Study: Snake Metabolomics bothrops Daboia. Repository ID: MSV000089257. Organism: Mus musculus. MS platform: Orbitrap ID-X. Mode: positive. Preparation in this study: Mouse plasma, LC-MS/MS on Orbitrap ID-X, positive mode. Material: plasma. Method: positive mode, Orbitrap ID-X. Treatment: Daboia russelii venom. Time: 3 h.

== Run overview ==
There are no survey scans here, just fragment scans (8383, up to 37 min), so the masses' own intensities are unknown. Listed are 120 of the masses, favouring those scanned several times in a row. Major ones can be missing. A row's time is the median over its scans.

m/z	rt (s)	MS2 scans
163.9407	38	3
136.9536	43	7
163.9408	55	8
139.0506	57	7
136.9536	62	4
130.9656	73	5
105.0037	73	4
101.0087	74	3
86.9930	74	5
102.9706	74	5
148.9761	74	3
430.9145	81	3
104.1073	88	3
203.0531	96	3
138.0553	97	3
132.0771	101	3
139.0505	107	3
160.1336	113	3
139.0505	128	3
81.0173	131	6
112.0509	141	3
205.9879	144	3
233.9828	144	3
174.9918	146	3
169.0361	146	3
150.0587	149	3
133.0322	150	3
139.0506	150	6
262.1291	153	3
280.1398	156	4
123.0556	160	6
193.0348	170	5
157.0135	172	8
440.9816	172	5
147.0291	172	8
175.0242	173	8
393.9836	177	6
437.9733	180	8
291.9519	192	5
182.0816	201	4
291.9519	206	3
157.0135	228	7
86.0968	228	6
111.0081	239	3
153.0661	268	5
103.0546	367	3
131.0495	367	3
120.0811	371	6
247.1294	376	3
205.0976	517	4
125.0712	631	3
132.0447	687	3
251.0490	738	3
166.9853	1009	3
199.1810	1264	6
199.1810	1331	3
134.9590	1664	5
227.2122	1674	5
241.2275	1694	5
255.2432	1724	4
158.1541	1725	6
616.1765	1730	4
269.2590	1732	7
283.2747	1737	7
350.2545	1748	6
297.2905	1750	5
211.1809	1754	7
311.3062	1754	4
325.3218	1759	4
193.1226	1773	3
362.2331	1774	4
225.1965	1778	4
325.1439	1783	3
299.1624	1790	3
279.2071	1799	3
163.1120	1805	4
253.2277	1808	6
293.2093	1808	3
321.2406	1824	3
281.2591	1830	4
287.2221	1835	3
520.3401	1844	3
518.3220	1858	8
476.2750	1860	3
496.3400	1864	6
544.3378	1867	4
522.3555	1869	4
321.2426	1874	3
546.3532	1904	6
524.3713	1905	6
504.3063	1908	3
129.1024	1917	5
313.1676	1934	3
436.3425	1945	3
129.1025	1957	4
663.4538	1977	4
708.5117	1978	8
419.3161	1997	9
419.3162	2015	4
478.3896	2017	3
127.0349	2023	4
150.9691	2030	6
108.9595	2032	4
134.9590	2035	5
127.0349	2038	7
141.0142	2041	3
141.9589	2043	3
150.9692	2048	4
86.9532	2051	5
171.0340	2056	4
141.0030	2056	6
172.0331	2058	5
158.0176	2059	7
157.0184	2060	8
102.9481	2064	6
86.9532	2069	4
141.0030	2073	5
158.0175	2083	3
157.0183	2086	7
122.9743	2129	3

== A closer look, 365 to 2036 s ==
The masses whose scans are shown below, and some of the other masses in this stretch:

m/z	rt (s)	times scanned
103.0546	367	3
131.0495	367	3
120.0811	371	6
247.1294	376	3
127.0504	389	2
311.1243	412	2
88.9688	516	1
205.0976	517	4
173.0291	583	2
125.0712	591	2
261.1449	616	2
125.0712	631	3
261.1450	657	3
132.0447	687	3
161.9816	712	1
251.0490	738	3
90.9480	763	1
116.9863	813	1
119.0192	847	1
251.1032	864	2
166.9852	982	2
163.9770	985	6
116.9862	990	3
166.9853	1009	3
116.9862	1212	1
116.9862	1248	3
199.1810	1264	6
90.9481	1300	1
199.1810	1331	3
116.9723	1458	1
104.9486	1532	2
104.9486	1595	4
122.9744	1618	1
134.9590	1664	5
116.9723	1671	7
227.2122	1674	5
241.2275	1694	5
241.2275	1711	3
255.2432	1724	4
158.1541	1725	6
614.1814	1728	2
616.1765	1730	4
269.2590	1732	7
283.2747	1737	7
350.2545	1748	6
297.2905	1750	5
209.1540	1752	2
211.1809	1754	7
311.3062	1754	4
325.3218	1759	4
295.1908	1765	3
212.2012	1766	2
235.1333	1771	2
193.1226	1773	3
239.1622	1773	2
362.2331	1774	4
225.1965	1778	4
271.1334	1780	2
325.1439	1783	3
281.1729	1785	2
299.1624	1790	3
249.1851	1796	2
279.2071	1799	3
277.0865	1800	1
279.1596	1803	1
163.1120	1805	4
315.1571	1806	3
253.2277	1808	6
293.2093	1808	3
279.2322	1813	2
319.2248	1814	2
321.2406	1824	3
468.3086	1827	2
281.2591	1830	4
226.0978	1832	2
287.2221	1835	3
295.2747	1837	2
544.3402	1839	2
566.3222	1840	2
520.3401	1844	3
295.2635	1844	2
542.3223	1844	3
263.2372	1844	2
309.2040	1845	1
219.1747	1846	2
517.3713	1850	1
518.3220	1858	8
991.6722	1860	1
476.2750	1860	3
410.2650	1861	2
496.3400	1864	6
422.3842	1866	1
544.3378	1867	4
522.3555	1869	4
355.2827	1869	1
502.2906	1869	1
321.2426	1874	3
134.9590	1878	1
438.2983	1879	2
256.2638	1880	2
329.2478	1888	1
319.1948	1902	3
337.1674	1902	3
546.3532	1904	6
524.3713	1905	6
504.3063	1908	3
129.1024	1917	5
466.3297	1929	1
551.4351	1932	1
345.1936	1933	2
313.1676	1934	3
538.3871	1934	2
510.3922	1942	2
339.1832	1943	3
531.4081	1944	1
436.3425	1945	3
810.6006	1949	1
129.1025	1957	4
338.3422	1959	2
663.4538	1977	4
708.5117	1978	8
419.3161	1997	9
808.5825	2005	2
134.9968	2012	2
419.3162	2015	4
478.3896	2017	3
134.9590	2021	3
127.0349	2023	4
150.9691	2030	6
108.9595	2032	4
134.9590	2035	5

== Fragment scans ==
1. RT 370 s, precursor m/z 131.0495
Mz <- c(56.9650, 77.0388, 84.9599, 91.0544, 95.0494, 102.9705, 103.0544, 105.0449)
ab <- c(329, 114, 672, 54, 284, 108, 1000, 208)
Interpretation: Ion formula C9H7O+; adduct and structure open.

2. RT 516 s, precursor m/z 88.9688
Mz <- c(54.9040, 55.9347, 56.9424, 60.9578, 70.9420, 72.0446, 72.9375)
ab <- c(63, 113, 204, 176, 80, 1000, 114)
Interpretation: Reads as inorganic or metal-containing ion.

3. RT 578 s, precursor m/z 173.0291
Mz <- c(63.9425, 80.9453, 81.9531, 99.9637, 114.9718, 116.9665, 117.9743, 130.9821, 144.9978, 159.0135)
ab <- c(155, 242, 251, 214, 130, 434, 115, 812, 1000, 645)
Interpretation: Reads as inorganic or metal-containing ion.

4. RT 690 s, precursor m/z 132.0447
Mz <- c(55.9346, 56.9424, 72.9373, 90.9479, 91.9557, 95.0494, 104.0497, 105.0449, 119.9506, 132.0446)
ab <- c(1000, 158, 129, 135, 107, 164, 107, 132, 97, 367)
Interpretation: Tentative composition C8H6NO+. Some main peaks are unassigned, so the spectrum may be mixed.

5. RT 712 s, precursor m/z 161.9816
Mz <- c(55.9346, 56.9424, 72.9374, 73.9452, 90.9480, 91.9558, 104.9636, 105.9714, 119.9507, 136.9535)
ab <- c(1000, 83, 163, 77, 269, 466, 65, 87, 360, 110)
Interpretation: Reads as inorganic or metal-containing ion.

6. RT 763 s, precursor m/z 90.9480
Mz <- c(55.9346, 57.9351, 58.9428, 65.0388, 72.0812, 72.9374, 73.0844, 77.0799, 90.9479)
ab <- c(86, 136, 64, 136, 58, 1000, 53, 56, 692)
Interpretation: Neutral losses: H2O to 72.9374. No formula scored well. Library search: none.

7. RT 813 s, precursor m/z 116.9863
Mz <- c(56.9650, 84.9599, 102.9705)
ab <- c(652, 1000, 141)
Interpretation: Reads as inorganic or metal-containing ion.

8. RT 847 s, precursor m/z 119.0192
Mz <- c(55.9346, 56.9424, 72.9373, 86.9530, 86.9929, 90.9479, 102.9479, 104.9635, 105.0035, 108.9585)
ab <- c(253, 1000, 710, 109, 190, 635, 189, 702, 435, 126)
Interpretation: Reads as inorganic or metal-containing ion.

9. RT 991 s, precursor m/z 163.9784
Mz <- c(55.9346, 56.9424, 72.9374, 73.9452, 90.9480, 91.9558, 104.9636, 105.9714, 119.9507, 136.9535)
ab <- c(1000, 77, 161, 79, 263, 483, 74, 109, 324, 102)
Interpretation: Reads as inorganic or metal-containing ion.

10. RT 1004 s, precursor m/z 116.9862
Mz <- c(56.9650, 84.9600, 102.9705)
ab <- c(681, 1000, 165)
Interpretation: Reads as inorganic or metal-containing ion.

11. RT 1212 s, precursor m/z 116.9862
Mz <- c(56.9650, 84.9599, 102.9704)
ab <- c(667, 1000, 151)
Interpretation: Reads as inorganic or metal-containing ion.

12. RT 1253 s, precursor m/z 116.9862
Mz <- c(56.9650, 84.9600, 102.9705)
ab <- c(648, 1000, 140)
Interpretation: Reads as inorganic or metal-containing ion.

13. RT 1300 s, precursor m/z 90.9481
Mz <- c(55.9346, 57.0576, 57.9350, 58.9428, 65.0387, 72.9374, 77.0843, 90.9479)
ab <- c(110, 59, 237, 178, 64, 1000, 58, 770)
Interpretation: Neutral losses: H2O to 72.9374. No formula scored well. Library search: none.

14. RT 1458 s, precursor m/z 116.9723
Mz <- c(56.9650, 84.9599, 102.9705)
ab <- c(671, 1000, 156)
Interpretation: Reads as inorganic or metal-containing ion.

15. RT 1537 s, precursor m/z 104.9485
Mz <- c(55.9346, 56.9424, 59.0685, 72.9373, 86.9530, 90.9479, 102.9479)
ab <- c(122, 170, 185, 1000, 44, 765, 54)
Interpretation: Reads as inorganic or metal-containing ion.

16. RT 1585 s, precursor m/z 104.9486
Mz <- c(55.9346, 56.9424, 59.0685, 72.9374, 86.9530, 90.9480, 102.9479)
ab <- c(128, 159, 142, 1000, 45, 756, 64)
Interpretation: Reads as inorganic or metal-containing ion.

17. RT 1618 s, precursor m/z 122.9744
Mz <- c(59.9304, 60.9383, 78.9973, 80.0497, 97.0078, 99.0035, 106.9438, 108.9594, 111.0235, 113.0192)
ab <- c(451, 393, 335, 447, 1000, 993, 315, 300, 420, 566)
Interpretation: No formula scored well. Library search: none.

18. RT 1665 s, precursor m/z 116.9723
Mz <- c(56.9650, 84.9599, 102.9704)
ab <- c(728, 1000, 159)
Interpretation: Reads as inorganic or metal-containing ion.

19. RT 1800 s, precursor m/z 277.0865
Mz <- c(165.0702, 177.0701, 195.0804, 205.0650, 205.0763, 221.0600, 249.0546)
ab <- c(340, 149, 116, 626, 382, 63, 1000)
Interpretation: Tentative composition C18H13O3+.
Chance of each structure for C18H14O4 [M+H-H2O]+: 0.33 5-ethoxycarbonylphenanthrene-4-carboxylic acid, CCOC(=O)c1cccc2ccc3cccc(C(=O)O)c3c12 | 0.67 none of these
Peak assignments: 165.0702: C13H9+ | 177.0701: C14H9+ | 195.0804: C14H11O+ loss of C4H2O2 | 205.0650: C15H9O+ loss of C3H4O2 | 221.0600: C15H9O2+ loss of C3H4O | 249.0546: C16H9O3+ loss of C2H4

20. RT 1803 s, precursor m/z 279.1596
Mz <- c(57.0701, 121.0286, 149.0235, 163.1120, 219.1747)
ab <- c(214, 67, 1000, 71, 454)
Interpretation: [M+H]+ of C16H22O4; a weak lead is Diisobutyl phthalate, CC(C)COC(=O)c1ccccc1C(=O)OCC(C)C or something close to it. Likely class: Benzene and substituted derivatives.
Peak assignments: 57.0701: C4H9+ | 121.0286: C7H5O2+ | 149.0235: C8H5O3+ | 163.1120: C11H15O+

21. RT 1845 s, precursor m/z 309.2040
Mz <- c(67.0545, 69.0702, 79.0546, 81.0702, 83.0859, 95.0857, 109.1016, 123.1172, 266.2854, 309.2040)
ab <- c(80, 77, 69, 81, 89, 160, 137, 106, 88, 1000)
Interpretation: Tentative composition C16H30NaO4+. A better scan would help confirm this.
Peak assignments: 67.0545: C5H7+ | 69.0702: C5H9+ | 79.0546: C6H7+ | 81.0702: C6H9+ | 83.0859: C6H11+ | 95.0857: C7H11+ | 109.1016: C8H13+ | 123.1172: C9H15+ | 309.2040: C16H30NaO4+ (precursor)

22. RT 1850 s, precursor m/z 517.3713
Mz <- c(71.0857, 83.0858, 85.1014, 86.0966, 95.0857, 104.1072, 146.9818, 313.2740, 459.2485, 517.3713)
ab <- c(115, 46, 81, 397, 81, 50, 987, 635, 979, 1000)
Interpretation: No formula scored well. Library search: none.

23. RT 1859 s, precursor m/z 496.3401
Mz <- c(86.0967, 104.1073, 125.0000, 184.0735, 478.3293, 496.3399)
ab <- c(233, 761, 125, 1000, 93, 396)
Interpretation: Lipid: LPC 16:0 (C24H50NO7P, [M+H]+).
Peak assignments: 86.0967: C5H12N+ | 104.1073: C5H14NO+ | 125.0000: C2H6O4P+ | 184.0735: C5H15NO4P+ | 478.3293: C24H49NO6P+ loss of H2O | 496.3399: C24H51NO7P+ (precursor)

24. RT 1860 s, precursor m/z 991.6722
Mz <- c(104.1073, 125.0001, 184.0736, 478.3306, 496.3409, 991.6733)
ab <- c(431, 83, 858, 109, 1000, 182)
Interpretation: Appears at about the same time as scan 23, and the two masses fit one molecule, C24H50NO7P, as [M+H]+ there and [2M+H]+ here. The ion is then C48H101N2O14P2+.
Peak assignments: 104.1073: C5H14NO+ | 125.0001: C2H6O4P+ | 184.0736: C5H15NO4P+ | 991.6733: C48H101N2O14P2+ (precursor)

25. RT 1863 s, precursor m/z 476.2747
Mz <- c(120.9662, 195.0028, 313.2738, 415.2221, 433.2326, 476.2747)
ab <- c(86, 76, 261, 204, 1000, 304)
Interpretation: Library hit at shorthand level: LPE 16:0 | C21H44NO7P | [M+Na]+. (lysophosphatidylethanolamine).
Peak assignments: 195.0028: C3H9NaO6P+ | 313.2738: C19H37O3+ | 415.2221: C19H37NaO6P+ loss of C2H7NO | 433.2326: C19H39NaO7P+ loss of C2H5N | 476.2747: C21H44NNaO7P+ (precursor)

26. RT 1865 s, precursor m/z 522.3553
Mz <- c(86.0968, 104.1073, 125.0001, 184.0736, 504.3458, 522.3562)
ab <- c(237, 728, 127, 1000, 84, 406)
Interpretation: LPC 18:1, C26H52NO7P, [M+H]+; lysophosphatidylcholine by its class-specific fragments.
Peak assignments: 86.0968: C5H12N+ | 104.1073: C5H14NO+ | 125.0001: C2H6O4P+ | 184.0736: C5H15NO4P+ | 504.3458: C26H51NO6P+ loss of H2O | 522.3562: C26H53NO7P+ (precursor)

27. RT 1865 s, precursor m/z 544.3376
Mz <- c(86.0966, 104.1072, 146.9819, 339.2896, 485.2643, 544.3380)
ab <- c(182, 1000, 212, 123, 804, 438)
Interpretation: Comes out with scan 26, and together they fit one molecule, C26H52NO7P, as [M+H]+ there and [M+Na]+ here. Lipid LPC 18:1 (C26H52NO7P, [M+Na]+), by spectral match. The chain is known only by its carbons and double bonds. Compound class: lysophosphatidylcholine.
Peak assignments: 86.0966: C5H12N+ | 104.1072: C5H14NO+ | 146.9819: C2H5NaO4P+ | 339.2896: C21H39O3+ | 485.2643: C23H43NaO7P+ loss of C3H9N | 544.3380: C26H52NNaO7P+ (precursor)

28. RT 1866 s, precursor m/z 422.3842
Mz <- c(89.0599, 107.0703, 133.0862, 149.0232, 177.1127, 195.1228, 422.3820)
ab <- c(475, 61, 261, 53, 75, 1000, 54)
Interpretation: C23H52NO5+; most likely C23H48O5 as [M+NH4]+. No structure assigned.
Chance of each structure for C23H48O5 [M+NH4]+: 0.48 2-[2-[2-(2-pentadecoxyethoxy)ethoxy]ethoxy]ethanol, CCCCCCCCCCCCCCCOCCOCCOCCOCCO | 0.52 none of these
Peak assignments: 107.0703: C4H11O3+ | 195.1228: C8H19O5+ | 422.3820: C23H52NO5+ (precursor)

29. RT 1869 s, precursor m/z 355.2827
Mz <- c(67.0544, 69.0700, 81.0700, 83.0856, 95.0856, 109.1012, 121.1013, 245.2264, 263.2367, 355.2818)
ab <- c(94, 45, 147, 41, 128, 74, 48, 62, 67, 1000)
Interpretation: Ion C19H40NaO4+; neutral C19H40O4, RDBE 0; structure open.
Peak assignments: 67.0544: C5H7+ | 69.0700: C5H9+ | 81.0700: C6H9+ | 83.0856: C6H11+ | 95.0856: C7H11+ | 109.1012: C8H13+ | 121.1013: C9H13+ | 245.2264: C18H29+ | 263.2367: C18H31O+ | 355.2818: C19H40NaO4+ (precursor)

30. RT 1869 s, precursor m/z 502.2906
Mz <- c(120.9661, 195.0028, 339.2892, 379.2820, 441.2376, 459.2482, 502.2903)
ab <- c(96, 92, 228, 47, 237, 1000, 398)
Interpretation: Lipid LPE 18:1 (C23H46NO7P, [M+Na]+), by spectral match. The chain is known only by its carbons and double bonds. Compound class: lysophosphatidylethanolamine.
Peak assignments: 195.0028: C3H9NaO6P+ | 379.2820: C21H40NaO4+ | 441.2376: C21H39NaO6P+ loss of C2H7NO | 459.2482: C21H41NaO7P+ loss of C2H5N | 502.2903: C23H46NNaO7P+ (precursor)

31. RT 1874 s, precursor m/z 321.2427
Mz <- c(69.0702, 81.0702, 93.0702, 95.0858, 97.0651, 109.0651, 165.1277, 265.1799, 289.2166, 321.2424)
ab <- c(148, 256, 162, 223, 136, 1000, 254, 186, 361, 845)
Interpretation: C20H33O3+; most likely C20H32O3 as [M+H]+. No structure assigned.
Peak assignments: 69.0702: C5H9+ | 81.0702: C6H9+ | 93.0702: C7H9+ | 95.0858: C7H11+ | 97.0651: C6H9O+ | 109.0651: C7H9O+ | 165.1277: C11H17O+ | 265.1799: C16H25O3+ loss of C4H8 | 289.2166: C19H29O2+ loss of CH4O | 321.2424: C20H33O3+ (precursor)

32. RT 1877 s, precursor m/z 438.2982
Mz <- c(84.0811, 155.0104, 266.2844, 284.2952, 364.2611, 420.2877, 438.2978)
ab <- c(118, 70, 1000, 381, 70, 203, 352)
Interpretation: C21H44NO6P, seen as [M+H]+: LPE O-16:1. The chain is known only by its carbons and double bonds. Belongs to ether lysophosphatidylethanolamine.
Peak assignments: 84.0811: C5H10N+ | 155.0104: C3H8O5P+ | 266.2844: C18H36N+ | 284.2952: C18H38NO+ | 364.2611: C18H39NO4P+ loss of C3H6O2 | 420.2877: C21H43NO5P+ loss of H2O | 438.2978: C21H45NO6P+ (precursor)

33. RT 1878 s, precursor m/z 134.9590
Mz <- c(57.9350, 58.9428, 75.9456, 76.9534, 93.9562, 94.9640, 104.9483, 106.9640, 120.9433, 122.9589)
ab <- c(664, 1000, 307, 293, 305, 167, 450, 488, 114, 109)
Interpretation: Reads as inorganic or metal-containing ion.

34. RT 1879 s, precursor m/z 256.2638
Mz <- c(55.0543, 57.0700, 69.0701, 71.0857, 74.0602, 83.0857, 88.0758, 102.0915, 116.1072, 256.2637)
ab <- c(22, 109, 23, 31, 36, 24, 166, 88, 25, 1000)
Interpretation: [M+H]+ of Palmitamide (C16H33NO); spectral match. CCCCCCCCCCCCCCCC(N)=O Lipid shorthand: FA 16:0 amide. The spectrum does not place double bonds or branches. Class: Lipids and lipid-like molecules / Fatty Acyls.
Peak assignments: 55.0543: C4H7+ | 57.0700: C4H9+ | 69.0701: C5H9+ | 71.0857: C5H11+ | 74.0602: C3H8NO+ | 83.0857: C6H11+ | 88.0758: C4H10NO+ | 102.0915: C5H12NO+ | 116.1072: C6H14NO+ | 256.2637: C16H34NO+ (precursor)

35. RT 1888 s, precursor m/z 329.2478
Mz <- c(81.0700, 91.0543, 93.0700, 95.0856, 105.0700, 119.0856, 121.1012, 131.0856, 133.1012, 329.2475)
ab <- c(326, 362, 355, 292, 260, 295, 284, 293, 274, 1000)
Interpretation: Ion formula C22H33O2+; adduct and structure open. Likely class: Fatty Acyls.
Peak assignments: 81.0700: C6H9+ | 91.0543: C7H7+ | 93.0700: C7H9+ | 95.0856: C7H11+ | 105.0700: C8H9+ | 119.0856: C9H11+ | 121.1012: C9H13+ | 131.0856: C10H11+ | 133.1012: C10H13+ | 329.2475: C22H33O2+ (precursor)

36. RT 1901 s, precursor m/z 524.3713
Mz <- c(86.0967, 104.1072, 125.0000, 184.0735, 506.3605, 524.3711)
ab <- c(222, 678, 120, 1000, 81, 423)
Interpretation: lysophosphatidylcholine; LPC 18:0; C26H54NO7P; [M+H]+.
Peak assignments: 86.0967: C5H12N+ | 104.1072: C5H14NO+ | 125.0000: C2H6O4P+ | 184.0735: C5H15NO4P+ | 506.3605: C26H53NO6P+ loss of H2O | 524.3711: C26H55NO7P+ (precursor)

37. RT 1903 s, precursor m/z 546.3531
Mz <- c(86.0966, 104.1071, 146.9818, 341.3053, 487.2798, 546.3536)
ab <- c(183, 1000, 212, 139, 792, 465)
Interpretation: Appears at about the same time as scan 36, and together they fit one molecule, C26H54NO7P, as [M+H]+ there and [M+Na]+ here. [M+Na]+ of LPC 18:0, C26H54NO7P; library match, given at the level the spectrum supports. Branching and the place of the chain on the backbone are not determined. Belongs to lysophosphatidylcholine.
Peak assignments: 86.0966: C5H12N+ | 104.1071: C5H14NO+ | 146.9818: C2H5NaO4P+ | 341.3053: C21H41O3+ | 487.2798: C23H45NaO7P+ loss of C3H9N | 546.3536: C26H54NNaO7P+ (precursor)

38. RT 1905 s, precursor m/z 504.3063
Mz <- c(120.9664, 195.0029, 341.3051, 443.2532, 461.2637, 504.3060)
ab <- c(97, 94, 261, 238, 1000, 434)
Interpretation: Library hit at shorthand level: LPE 18:0 | C23H48NO7P | [M+Na]+. (lysophosphatidylethanolamine).
Peak assignments: 195.0029: C3H9NaO6P+ | 341.3051: C21H41O3+ | 443.2532: C21H41NaO6P+ loss of C2H7NO | 461.2637: C21H43NaO7P+ loss of C2H5N | 504.3060: C23H48NNaO7P+ (precursor)

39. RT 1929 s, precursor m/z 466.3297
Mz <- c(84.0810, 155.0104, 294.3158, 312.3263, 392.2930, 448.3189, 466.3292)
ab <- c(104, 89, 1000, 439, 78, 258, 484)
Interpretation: C23H49NO6P+; most likely C23H48NO6P as [M+H]+. No structure assigned. Likely class: Glycerophospholipids.
Peak assignments: 84.0810: C5H10N+ | 155.0104: C3H8O5P+ | 294.3158: C20H40N+ | 312.3263: C20H42NO+ | 392.2930: C20H43NO4P+ loss of C3H6O2 | 448.3189: C23H47NO5P+ loss of H2O | 466.3292: C23H49NO6P+ (precursor)

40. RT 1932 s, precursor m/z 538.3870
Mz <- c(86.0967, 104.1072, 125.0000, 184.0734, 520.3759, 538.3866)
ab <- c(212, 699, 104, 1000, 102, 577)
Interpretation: lysophosphatidylcholine; LPC 19:0; C27H56NO7P; [M+H]+.
Peak assignments: 86.0967: C5H12N+ | 104.1072: C5H14NO+ | 125.0000: C2H6O4P+ | 184.0734: C5H15NO4P+ | 520.3759: C27H55NO6P+ loss of H2O | 538.3866: C27H57NO7P+ (precursor)

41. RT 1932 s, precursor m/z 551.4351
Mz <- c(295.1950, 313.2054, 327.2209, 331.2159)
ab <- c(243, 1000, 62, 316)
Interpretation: Ranked ion formulas (unconfirmed): C32H60N2O3P+, score 0.09. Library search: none.

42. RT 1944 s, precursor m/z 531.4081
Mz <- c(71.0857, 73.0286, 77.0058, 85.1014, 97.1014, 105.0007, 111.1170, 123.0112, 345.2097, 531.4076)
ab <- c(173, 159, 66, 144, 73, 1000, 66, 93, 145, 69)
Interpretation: C30H59O5S+; most likely C30H58O5S as [M+H]+. No structure assigned. Likely class: Carboxylic acids and derivatives.
Chance of each structure for C30H58O5S [M+H]+: 0.44 Didodecyl 3,3'-sulphinylbispropionate, CCCCCCCCCCCCOC(=O)CC[S+]([O-])CCC(=O)OCCCCCCCCCCCC | 0.04 CCCCCCCCCCCCOC(=O)CCSCCC(=O)OCCCCCCC(O)CCCCC | 0.03 CCCCCCCCCCCCOC(=O)CCSCC(O)C(=O)OCCCCCCCCCCCC | 0.03 CCCCCCCCCCCCOC(=O)CCSCCC(=O)OCCCCCCCCCCCCO (in silico) | 0.46 none of these
Peak assignments: 71.0857: C5H11+ | 73.0286: C3H5O2+ | 77.0058: C2H5OS+ | 85.1014: C6H13+ | 97.1014: C7H13+ | 105.0007: C3H5O2S+ | 111.1170: C8H15+ | 123.0112: C3H7O3S+ | 345.2097: C18H33O4S+ | 531.4076: C30H59O5S+ (precursor)

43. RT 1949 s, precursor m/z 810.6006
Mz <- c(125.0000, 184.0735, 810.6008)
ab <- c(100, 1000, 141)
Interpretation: C46H85NO8P+; most likely C46H84NO8P as [M+H]+. No structure assigned. Likely class: Glycerophospholipids.
Peak assignments: 125.0000: C2H6O4P+ | 184.0735: C5H15NO4P+ | 810.6008: C46H85NO8P+ (precursor)

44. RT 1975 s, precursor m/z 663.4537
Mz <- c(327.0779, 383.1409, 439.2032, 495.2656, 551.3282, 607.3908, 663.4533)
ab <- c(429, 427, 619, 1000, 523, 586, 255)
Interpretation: [M+H]+ of Tris(2,4-di-tert-butylphenyl)phosphate (C42H63O4P); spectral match. CC(C)(C)c1ccc(OP(=O)(Oc2ccc(C(C)(C)C)cc2C(C)(C)C)Oc2ccc(C(C)(C)C)cc2C(C)(C)C)c(C(C)(C)C)c1. Belongs to Organic acids and derivatives / Organic phosphoric acids and derivatives.
Peak assignments: 327.0779: C18H16O4P+ | 383.1409: C22H24O4P+ | 439.2032: C26H32O4P+ | 495.2656: C30H40O4P+ | 551.3282: C34H48O4P+ | 607.3908: C38H56O4P+ loss of C4H8 | 663.4533: C42H64O4P+ (precursor)

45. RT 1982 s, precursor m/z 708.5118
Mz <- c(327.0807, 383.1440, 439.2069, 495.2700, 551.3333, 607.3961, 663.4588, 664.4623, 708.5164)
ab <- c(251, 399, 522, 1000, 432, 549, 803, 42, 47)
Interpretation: Ranked ion formulas (unconfirmed): C51H66NO+, score 0.08. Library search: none.

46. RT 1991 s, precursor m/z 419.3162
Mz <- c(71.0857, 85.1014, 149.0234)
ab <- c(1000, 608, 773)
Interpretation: Formula only (level 4): ion C26H43O4+; adduct uncertain.
Peak assignments: 71.0857: C5H11+ | 85.1014: C6H13+ | 149.0234: C8H5O3+

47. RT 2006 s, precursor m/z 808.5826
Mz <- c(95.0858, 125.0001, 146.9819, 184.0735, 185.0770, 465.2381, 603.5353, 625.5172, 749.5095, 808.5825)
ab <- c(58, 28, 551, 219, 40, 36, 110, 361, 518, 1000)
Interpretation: Tentative composition C44H84NNaO8P+. Likely class: Glycerophospholipids.
Peak assignments: 95.0858: C7H11+ | 146.9819: C2H5NaO4P+ | 465.2381: C23H39NaO6P+ | 749.5095: C41H75NaO8P+ loss of C3H9N | 808.5825: C44H84NNaO8P+ (precursor)

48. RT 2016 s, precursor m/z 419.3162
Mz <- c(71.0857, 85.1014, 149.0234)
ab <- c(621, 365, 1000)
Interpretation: Precursor ion composition C26H43O4+; no structure assigned.
Peak assignments: 71.0857: C5H11+ | 85.1014: C6H13+ | 149.0234: C8H5O3+

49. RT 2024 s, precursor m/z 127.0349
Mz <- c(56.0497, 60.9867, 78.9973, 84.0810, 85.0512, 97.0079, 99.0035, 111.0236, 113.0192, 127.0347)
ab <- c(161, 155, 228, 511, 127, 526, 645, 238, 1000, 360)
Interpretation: Neutral losses: C2H4 to 99.0035. No formula scored well. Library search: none.

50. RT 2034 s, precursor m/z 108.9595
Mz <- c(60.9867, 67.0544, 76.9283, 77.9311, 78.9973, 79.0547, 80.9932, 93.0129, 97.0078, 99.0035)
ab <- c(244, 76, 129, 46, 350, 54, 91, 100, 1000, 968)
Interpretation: No formula scored well. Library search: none.

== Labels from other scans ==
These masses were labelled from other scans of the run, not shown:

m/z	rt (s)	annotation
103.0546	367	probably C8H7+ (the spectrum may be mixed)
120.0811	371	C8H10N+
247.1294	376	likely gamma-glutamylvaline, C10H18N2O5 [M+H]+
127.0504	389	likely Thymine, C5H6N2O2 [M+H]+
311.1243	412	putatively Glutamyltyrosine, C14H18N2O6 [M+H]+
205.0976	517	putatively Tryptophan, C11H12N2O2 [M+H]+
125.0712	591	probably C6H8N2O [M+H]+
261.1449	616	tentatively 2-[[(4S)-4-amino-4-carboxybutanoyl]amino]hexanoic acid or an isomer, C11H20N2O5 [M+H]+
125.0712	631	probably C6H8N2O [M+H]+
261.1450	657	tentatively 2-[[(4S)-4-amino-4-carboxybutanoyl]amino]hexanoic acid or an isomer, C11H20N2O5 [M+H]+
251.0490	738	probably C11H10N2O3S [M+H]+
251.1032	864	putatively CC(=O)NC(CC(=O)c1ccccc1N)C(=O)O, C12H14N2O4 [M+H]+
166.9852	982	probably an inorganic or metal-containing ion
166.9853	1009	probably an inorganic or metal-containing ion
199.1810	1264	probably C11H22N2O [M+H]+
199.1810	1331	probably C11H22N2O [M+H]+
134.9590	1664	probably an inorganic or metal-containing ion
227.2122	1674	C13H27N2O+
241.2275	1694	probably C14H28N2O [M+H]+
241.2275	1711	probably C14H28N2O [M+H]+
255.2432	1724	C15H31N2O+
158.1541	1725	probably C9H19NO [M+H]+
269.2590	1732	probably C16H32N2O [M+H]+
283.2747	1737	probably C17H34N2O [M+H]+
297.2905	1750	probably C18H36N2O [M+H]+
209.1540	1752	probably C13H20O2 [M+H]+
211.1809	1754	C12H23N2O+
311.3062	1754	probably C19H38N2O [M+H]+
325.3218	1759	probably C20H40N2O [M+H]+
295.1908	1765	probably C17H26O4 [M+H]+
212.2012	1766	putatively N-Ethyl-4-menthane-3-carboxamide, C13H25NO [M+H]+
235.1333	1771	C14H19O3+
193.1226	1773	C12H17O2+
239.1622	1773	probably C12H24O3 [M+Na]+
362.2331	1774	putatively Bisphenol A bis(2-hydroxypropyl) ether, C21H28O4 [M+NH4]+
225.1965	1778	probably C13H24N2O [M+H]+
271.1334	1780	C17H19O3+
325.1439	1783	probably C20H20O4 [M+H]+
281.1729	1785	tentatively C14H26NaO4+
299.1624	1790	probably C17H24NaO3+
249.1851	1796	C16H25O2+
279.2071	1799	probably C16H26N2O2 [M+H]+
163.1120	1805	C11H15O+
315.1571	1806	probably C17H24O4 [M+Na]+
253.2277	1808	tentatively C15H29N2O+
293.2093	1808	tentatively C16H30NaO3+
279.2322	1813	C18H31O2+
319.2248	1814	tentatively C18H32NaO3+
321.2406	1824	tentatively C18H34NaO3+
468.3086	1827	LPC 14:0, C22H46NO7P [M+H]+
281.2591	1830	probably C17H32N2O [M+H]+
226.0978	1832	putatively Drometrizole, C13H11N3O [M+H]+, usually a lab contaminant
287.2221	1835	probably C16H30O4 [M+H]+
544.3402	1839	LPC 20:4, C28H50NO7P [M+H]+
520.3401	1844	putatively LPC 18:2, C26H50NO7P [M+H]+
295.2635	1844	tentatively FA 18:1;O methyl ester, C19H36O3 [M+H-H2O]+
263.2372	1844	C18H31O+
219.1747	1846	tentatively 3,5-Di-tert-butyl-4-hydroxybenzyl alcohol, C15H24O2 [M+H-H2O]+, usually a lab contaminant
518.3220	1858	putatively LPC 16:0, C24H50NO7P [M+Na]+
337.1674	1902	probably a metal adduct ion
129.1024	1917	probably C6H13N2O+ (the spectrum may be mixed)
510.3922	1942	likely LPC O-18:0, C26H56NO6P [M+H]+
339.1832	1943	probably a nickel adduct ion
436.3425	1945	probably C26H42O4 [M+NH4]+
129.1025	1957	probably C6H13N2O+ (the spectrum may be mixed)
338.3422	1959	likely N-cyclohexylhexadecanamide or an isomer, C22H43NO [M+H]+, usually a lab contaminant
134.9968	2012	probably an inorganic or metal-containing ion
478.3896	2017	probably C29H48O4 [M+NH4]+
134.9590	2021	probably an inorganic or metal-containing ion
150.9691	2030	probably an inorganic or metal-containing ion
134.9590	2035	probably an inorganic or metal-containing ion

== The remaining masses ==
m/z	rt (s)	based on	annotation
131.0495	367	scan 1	probably C9H7O+
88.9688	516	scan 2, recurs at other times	probably an inorganic or metal-containing ion (perhaps background, or a peak's tail)
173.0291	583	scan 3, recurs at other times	probably an inorganic or metal-containing ion (perhaps background, or a peak's tail)
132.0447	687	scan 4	tentatively C8H6NO+ (the spectrum may be mixed)
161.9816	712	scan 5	probably an inorganic or metal-containing ion
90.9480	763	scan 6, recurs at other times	unknown (perhaps background, or a peak's tail)
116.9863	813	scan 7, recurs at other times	probably an inorganic or metal-containing ion (perhaps background, or a peak's tail)
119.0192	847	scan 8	probably an inorganic or metal-containing ion
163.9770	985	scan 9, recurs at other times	probably an inorganic or metal-containing ion (perhaps background, or a peak's tail)
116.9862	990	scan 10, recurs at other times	probably an inorganic or metal-containing ion (perhaps background, or a peak's tail)
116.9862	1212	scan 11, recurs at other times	probably an inorganic or metal-containing ion (perhaps background, or a peak's tail)
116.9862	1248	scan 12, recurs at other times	probably an inorganic or metal-containing ion (perhaps background, or a peak's tail)
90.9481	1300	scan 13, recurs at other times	unknown (perhaps background, or a peak's tail)
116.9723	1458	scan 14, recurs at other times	probably an inorganic or metal-containing ion (perhaps background, or a peak's tail)
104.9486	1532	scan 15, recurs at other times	probably an inorganic or metal-containing ion (perhaps background, or a peak's tail)
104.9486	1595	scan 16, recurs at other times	probably an inorganic or metal-containing ion (perhaps background, or a peak's tail)
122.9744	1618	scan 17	unknown
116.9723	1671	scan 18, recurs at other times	probably an inorganic or metal-containing ion (perhaps background, or a peak's tail)
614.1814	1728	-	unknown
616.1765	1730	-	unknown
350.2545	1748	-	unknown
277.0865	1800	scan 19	tentatively C18H13O3+
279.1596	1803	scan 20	tentatively Diisobutyl phthalate or an isomer, C16H22O4 [M+H]+, usually a lab contaminant
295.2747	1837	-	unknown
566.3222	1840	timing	probably [M+Na]+ of the molecule that gives 544.3402 (LPC 20:4)
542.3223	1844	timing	probably [M+Na]+ of the molecule that gives 520.3401 (putatively LPC 18:2)
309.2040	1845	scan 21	tentatively C16H30NaO4+
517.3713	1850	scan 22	unknown
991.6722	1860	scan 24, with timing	probably [2M+H]+ of the molecule that gives 496.3400 (LPC 16:0)
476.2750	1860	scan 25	putatively LPE 16:0, C21H44NO7P [M+Na]+
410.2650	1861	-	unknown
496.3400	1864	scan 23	LPC 16:0, C24H50NO7P [M+H]+
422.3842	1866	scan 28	probably C23H48O5 [M+NH4]+
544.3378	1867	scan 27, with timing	probably [M+Na]+ of the molecule that gives 522.3555 (LPC 18:1)
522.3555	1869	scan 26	LPC 18:1, C26H52NO7P [M+H]+
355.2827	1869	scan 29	C19H40NaO4+
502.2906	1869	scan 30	putatively LPE 18:1, C23H46NO7P [M+Na]+
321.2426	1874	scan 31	probably C20H32O3 [M+H]+
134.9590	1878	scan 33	probably an inorganic or metal-containing ion
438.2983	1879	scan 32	putatively LPE O-16:1, C21H44NO6P [M+H]+
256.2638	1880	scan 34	putatively Palmitamide or an isomer, C16H33NO [M+H]+, usually a lab contaminant
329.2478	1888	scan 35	C22H33O2+
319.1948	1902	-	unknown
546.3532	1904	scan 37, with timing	probably [M+Na]+ of the molecule that gives 524.3713 (LPC 18:0)
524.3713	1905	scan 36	LPC 18:0, C26H54NO7P [M+H]+
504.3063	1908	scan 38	putatively LPE 18:0, C23H48NO7P [M+Na]+
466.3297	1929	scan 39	probably C23H48NO6P [M+H]+
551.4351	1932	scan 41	unknown
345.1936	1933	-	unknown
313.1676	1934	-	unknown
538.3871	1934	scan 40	LPC 19:0, C27H56NO7P [M+H]+
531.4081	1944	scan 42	probably C30H58O5S [M+H]+
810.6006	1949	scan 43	probably C46H84NO8P [M+H]+
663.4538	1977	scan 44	putatively Tris(2,4-di-tert-butylphenyl)phosphate, C42H63O4P [M+H]+, usually a lab contaminant
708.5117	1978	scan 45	unknown
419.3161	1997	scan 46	C26H43O4+
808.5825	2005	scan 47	tentatively C44H84NNaO8P+
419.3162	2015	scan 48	C26H43O4+
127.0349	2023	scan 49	unknown
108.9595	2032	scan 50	unknown

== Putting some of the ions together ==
- At 1839 s, 2 masses probably come from one molecule, LPC 20:4 (C28H50NO7P): 544.3402 [M+H]+ and 566.3222 [M+Na]+.
- At 1844 s, 2 masses probably come from one molecule, putatively LPC 18:2 (C26H50NO7P): 520.3401 [M+H]+ and 542.3223 [M+Na]+.
- At 1864 s, 2 masses probably come from one molecule, LPC 16:0 (C24H50NO7P): 496.3400 [M+H]+ and 991.6722 [2M+H]+.
- At 1869 s, 2 masses probably come from one molecule, LPC 18:1 (C26H52NO7P): 522.3555 [M+H]+ and 544.3378 [M+Na]+.
- At 1905 s, 2 masses probably come from one molecule, LPC 18:0 (C26H54NO7P): 524.3713 [M+H]+ and 546.3532 [M+Na]+.